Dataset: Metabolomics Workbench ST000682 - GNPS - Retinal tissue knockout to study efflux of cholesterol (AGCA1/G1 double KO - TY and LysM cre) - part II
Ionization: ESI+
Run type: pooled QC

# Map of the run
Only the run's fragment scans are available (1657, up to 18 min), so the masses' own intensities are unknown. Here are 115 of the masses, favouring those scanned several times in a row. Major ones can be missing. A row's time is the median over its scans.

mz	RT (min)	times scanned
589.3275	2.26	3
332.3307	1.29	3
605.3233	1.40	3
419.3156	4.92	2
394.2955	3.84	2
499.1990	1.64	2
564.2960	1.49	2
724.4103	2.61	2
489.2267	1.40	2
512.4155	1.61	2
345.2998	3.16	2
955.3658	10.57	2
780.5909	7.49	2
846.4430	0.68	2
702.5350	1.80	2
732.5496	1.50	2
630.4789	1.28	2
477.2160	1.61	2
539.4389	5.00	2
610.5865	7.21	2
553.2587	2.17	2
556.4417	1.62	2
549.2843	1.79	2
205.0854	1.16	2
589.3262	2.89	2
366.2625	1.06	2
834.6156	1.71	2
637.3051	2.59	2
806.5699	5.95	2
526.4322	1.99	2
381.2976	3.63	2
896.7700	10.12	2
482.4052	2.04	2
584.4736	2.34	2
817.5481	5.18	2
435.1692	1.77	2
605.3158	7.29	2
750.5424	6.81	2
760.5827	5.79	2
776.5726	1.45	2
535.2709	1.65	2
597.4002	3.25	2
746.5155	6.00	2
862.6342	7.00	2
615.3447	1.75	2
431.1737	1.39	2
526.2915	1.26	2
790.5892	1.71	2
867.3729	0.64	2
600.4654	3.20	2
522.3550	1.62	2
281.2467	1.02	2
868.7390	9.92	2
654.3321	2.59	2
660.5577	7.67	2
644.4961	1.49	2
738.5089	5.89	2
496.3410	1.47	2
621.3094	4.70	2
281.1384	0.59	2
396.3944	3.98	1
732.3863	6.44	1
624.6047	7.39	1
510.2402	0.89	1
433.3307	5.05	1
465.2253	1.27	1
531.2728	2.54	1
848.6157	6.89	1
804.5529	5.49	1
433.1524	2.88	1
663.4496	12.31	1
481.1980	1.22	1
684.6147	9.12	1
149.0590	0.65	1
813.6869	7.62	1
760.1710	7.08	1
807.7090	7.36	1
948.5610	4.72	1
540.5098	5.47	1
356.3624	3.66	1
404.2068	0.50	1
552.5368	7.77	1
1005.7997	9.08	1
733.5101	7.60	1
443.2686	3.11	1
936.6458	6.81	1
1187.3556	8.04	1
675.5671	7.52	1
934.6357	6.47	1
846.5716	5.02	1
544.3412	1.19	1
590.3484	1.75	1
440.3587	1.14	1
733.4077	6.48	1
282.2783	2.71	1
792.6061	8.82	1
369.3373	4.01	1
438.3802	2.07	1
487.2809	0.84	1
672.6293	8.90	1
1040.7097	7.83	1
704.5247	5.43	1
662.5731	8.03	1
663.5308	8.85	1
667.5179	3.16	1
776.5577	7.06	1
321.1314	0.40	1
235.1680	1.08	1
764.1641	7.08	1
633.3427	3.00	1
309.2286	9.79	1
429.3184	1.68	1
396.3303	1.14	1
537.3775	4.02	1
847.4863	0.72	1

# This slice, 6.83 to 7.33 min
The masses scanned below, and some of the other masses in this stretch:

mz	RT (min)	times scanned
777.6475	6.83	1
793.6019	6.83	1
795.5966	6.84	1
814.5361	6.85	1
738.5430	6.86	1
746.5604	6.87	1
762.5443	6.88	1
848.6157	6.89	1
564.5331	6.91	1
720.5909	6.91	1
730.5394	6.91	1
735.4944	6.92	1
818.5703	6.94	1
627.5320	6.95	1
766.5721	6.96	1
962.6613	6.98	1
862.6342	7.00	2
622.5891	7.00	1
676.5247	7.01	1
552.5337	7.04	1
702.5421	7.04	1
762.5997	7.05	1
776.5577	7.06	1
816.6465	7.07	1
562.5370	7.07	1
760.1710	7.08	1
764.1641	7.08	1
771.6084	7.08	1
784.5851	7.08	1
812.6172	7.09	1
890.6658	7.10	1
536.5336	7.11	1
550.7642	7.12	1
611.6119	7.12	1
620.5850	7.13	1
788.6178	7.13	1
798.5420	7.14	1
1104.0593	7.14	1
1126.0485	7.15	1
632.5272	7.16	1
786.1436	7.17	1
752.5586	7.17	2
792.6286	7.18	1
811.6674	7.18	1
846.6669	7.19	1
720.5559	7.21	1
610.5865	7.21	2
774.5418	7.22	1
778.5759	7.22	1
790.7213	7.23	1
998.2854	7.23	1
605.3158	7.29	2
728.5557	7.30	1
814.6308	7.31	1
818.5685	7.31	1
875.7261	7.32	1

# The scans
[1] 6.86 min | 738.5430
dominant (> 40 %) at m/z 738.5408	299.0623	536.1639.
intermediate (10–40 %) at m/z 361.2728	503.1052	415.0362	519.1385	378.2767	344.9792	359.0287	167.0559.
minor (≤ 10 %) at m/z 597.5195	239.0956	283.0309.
Ion formula probably C42H77NO7P+.

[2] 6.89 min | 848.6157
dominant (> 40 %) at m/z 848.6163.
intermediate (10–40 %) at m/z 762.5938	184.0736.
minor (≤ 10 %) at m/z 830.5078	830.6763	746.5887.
Ion formula probably C49H87NO8P+.

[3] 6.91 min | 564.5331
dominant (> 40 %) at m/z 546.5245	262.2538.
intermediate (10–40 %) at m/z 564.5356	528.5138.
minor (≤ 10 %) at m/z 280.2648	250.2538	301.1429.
Tentatively the lipid Cer 36:2;O2 (C36H69NO3, [M+H]+).
Peak assignments: 564.5356: C36H70NO3+ precursor; 546.5245: C36H68NO2+ (H2O lost); 528.5138: C36H66NO+ (2 H2O lost); 280.2648: C18H34NO+; 262.2538: C18H32N+; 250.2538: C17H32N+

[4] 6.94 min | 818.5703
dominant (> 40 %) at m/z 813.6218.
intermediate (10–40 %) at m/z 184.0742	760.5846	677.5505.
Ion formula probably C47H81NO8P+. A better scan would help confirm this.

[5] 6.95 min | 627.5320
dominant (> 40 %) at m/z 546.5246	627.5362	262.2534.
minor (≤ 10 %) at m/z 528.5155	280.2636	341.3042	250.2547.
Ranked ion formulas (unconfirmed): C36H71N2O6+ 0.59. Assuming C36H71N2O6+: fragment formulas: 341.3042 C21H41O3+, 280.2636 C18H34NO+, 262.2534 C18H32N+, 250.2547 C17H32N+.

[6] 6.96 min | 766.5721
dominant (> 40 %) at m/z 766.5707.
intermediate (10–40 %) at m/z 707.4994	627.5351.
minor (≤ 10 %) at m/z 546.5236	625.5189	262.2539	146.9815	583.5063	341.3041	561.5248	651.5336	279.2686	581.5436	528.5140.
Ion formula probably C44H81NO7P+.
Peak assignments: 766.5707: C44H81NO7P+ precursor; 707.4994: C41H72O7P+ (C3H9N lost); 627.5351: C41H71O4+ (C3H10NO3P lost); 583.5063: C39H67O3+ (C5H14NO4P lost); 561.5248: C37H69O3+; 546.5236: C36H68NO2+; 528.5140: C36H66NO+; 341.3041: C21H41O3+; 279.2686: C19H35O+; 262.2539: C18H32N+

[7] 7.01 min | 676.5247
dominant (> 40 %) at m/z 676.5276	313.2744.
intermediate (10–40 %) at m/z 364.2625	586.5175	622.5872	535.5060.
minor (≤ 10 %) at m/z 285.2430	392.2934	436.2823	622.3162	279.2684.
Tentatively the lipid PE O-32:1 (C37H74NO7P, [M+H]+).
Peak assignments: 676.5276: C37H75NO7P+ precursor; 535.5060: C35H67O3+ (C2H8NO4P lost); 436.2823: C21H43NO6P+; 392.2934: C20H43NO4P+; 313.2744: C19H37O3+; 285.2430: C17H33O3+; 279.2684: C19H35O+

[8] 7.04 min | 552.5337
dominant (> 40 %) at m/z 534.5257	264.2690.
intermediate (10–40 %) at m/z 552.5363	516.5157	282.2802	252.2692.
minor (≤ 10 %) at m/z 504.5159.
Level 3: Cer 18:1;O2/17:0 | C35H69NO3 | [M+H]+.
Peak assignments: 552.5363: C35H70NO3+ precursor; 534.5257: C35H68NO2+ (H2O lost); 516.5157: C35H66NO+ (2 H2O lost); 504.5159: C34H66NO+ (CH4O2 lost); 282.2802: C18H36NO+; 264.2690: C18H34N+; 252.2692: C17H34N+

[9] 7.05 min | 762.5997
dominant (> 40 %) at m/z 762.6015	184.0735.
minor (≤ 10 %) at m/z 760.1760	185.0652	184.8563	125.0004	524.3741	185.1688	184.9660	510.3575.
Level 3: PC 34:0 | C42H84NO8P | [M+H]+.
Peak assignments: 762.6015: C42H85NO8P+ precursor; 524.3741: C26H55NO7P+; 510.3575: C25H53NO7P+; 184.0735: C5H15NO4P+; 125.0004: C2H6O4P+

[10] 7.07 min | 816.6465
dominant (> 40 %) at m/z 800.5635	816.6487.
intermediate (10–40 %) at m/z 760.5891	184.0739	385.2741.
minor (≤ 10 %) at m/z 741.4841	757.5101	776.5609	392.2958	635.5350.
The ion is C46H91NO8P+.

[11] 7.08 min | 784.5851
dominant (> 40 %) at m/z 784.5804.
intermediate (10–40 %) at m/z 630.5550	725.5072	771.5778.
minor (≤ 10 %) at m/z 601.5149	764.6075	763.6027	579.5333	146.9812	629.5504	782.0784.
Appears at about the same time as scan 9, and together they fit one molecule, C42H84NO8P, as [M+H]+ there and [M+Na]+ here. So this ion is probably C42H84NNaO8P+.
Peak assignments: 784.5804: C42H84NNaO8P+ precursor; 725.5072: C39H75NaO8P+ (C3H9N lost); 146.9812: C2H5NaO4P+

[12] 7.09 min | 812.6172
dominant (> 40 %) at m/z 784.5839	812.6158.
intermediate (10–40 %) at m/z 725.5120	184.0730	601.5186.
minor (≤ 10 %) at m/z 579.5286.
C46H87NO8P+; most likely C46H86NO8P as [M+H]+. No structure assigned. Likely class: Glycerophospholipids.
Peak assignments: 812.6158: C46H87NO8P+ precursor; 784.5839: C44H83NO8P+ (C2H4 lost); 725.5120: C41H74O8P+ (C5H13N lost); 601.5186: C39H69O4+; 184.0730: C5H15NO4P+

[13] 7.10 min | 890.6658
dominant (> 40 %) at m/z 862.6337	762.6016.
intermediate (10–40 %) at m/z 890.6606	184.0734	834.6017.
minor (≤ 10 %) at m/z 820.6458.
Ion formula probably C52H93NO8P+. A better scan would help confirm this.
Peak assignments: 890.6606: C52H93NO8P+ precursor; 862.6337: C50H89NO8P+ (C2H4 lost); 834.6017: C48H85NO8P+ (C4H8 lost); 184.0734: C5H15NO4P+

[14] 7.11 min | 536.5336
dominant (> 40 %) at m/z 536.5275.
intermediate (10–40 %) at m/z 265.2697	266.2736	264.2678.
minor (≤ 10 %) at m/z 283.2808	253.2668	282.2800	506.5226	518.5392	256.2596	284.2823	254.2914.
Ion formula probably C35H68NO2+. The selected precursor is its M+2 isotope peak.

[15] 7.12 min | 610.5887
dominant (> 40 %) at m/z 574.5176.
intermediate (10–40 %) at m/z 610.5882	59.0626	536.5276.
Likely inorganic or metal-containing ion.

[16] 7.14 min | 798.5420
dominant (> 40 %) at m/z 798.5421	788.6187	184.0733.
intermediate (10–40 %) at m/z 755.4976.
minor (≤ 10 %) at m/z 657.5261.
The ion is C45H78NNaO7P+. This ion alone may not settle the call.

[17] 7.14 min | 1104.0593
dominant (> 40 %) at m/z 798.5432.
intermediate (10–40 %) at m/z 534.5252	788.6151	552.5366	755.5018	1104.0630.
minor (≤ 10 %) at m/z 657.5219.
Ion formula probably C70H139N2O6+. Much of the strong signal is not assigned to this ion.

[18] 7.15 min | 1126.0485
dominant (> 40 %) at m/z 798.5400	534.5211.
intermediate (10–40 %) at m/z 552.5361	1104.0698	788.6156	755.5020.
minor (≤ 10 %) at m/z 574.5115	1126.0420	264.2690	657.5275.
Ion formula probably C70H138N2NaO6+. This ion alone may not settle the call. Much of the strong signal is not assigned to this ion.

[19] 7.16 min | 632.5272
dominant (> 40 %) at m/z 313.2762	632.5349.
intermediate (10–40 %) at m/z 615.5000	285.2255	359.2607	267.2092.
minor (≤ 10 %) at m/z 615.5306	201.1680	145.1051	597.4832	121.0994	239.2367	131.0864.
The ion is C39H70NO5+. A better scan would help confirm this.
Peak assignments: 615.5000: C39H67O5+ (NH3 lost); 359.2607: C23H35O3+; 239.2367: C16H31O+; 131.0864: C10H11+

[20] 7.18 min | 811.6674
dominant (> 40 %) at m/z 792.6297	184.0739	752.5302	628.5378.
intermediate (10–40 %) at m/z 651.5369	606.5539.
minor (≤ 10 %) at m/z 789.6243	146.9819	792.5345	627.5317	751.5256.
The ion is C47H92N2O6P+.

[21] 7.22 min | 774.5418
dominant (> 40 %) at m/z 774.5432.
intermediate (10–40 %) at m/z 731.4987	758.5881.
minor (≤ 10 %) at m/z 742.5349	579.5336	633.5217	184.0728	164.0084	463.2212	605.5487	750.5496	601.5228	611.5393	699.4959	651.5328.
Ion formula probably C43H78NNaO7P+. Likely class: Glycerophospholipids.
Peak assignments: 774.5432: C43H78NNaO7P+ precursor; 750.5496: C43H77NO7P+ (HNa lost); 731.4987: C41H73NaO7P+ (C2H5N lost); 633.5217: C41H70NaO3+ (C2H8NO4P lost); 463.2212: C23H37NaO6P+; 164.0084: C2H8NNaO4P+

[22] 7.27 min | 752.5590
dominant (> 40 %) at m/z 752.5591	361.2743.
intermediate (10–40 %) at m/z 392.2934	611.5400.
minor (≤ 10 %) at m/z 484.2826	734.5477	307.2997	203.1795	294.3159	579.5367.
[M+H]+ of PE O-38:5, C43H78NO7P.
Peak assignments: 752.5591: C43H79NO7P+ precursor; 734.5477: C43H77NO6P+ (H2O lost); 611.5400: C41H71O3+ (C2H8NO4P lost); 579.5367: C37H71O4+ (C6H8NO3P lost); 484.2826: C25H43NO6P+; 361.2743: C23H37O3+; 307.2997: C21H39O+; 294.3159: C20H40N+; 203.1795: C15H23+

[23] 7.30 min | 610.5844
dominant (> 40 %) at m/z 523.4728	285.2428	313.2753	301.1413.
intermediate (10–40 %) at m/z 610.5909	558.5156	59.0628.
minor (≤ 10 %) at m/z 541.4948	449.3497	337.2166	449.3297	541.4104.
Likely inorganic or metal-containing ion. A better scan would help confirm this.

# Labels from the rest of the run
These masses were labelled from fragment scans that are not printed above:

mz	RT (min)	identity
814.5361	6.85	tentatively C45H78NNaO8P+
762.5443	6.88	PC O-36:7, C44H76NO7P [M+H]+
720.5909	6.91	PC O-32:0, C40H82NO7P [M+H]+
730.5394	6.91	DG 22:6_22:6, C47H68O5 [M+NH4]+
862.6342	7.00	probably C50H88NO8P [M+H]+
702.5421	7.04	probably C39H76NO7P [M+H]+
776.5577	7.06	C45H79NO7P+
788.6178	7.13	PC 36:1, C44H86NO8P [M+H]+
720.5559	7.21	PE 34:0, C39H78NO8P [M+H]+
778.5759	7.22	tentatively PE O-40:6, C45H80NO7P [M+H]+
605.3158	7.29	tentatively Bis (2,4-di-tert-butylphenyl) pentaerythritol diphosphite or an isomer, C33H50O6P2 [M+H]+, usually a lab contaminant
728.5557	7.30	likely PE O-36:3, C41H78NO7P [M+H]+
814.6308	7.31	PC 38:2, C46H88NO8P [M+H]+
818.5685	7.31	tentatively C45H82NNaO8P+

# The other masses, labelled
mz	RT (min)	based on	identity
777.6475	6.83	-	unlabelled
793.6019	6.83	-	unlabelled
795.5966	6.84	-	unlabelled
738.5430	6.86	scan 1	tentatively C42H77NO7P+
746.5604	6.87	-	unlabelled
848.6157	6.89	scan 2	tentatively C49H87NO8P+
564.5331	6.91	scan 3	tentatively Cer 36:2;O2, C36H69NO3 [M+H]+
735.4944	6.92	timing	probably [M+Na]+ of the molecule that gives 730.5394 (DG 22:6_22:6)
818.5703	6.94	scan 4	tentatively C47H81NO8P+
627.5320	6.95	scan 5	unlabelled
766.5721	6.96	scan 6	tentatively C44H81NO7P+
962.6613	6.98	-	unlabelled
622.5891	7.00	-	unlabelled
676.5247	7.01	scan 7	tentatively PE O-32:1, C37H74NO7P [M+H]+
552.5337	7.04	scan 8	Cer 18:1;O2/17:0, C35H69NO3 [M+H]+
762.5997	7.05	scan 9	PC 34:0, C42H84NO8P [M+H]+
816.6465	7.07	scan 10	probably C46H91NO8P+
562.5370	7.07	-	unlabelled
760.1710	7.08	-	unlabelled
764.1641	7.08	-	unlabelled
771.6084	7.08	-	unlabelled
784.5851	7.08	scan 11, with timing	probably [M+Na]+ of the molecule that gives 762.5997 (PC 34:0)
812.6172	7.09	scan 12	probably C46H86NO8P [M+H]+
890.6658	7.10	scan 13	tentatively C52H93NO8P+
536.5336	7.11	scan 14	perhaps an isotope peak of C35H68NO2+
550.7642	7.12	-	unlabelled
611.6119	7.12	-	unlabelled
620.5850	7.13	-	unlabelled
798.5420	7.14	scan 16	probably C45H78NNaO7P+
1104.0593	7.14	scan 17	tentatively C70H139N2O6+ (the spectrum may be mixed)
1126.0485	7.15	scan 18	tentatively C70H138N2NaO6+ (the spectrum may be mixed)
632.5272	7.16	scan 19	probably C39H70NO5+
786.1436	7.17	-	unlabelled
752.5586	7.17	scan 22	PE O-38:5, C43H78NO7P [M+H]+
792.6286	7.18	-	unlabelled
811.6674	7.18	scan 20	probably C47H92N2O6P+
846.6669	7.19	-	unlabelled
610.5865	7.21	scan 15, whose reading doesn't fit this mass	unlabelled
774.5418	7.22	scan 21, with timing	probably [M+Na]+ of the molecule that gives 752.5586 (PE O-38:5)
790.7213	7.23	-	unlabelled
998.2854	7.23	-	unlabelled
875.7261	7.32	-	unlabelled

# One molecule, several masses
- At 6.91 min, 2 masses probably come from one molecule, DG 22:6_22:6 (C47H68O5): 730.5394 [M+NH4]+ and 735.4944 [M+Na]+.
- At 7.05 min, 2 masses probably come from one molecule, PC 34:0 (C42H84NO8P): 762.5997 [M+H]+ and 784.5851 [M+Na]+.
- At 7.17 min, 2 masses probably come from one molecule, PE O-38:5 (C43H78NO7P): 752.5586 [M+H]+ and 774.5418 [M+Na]+.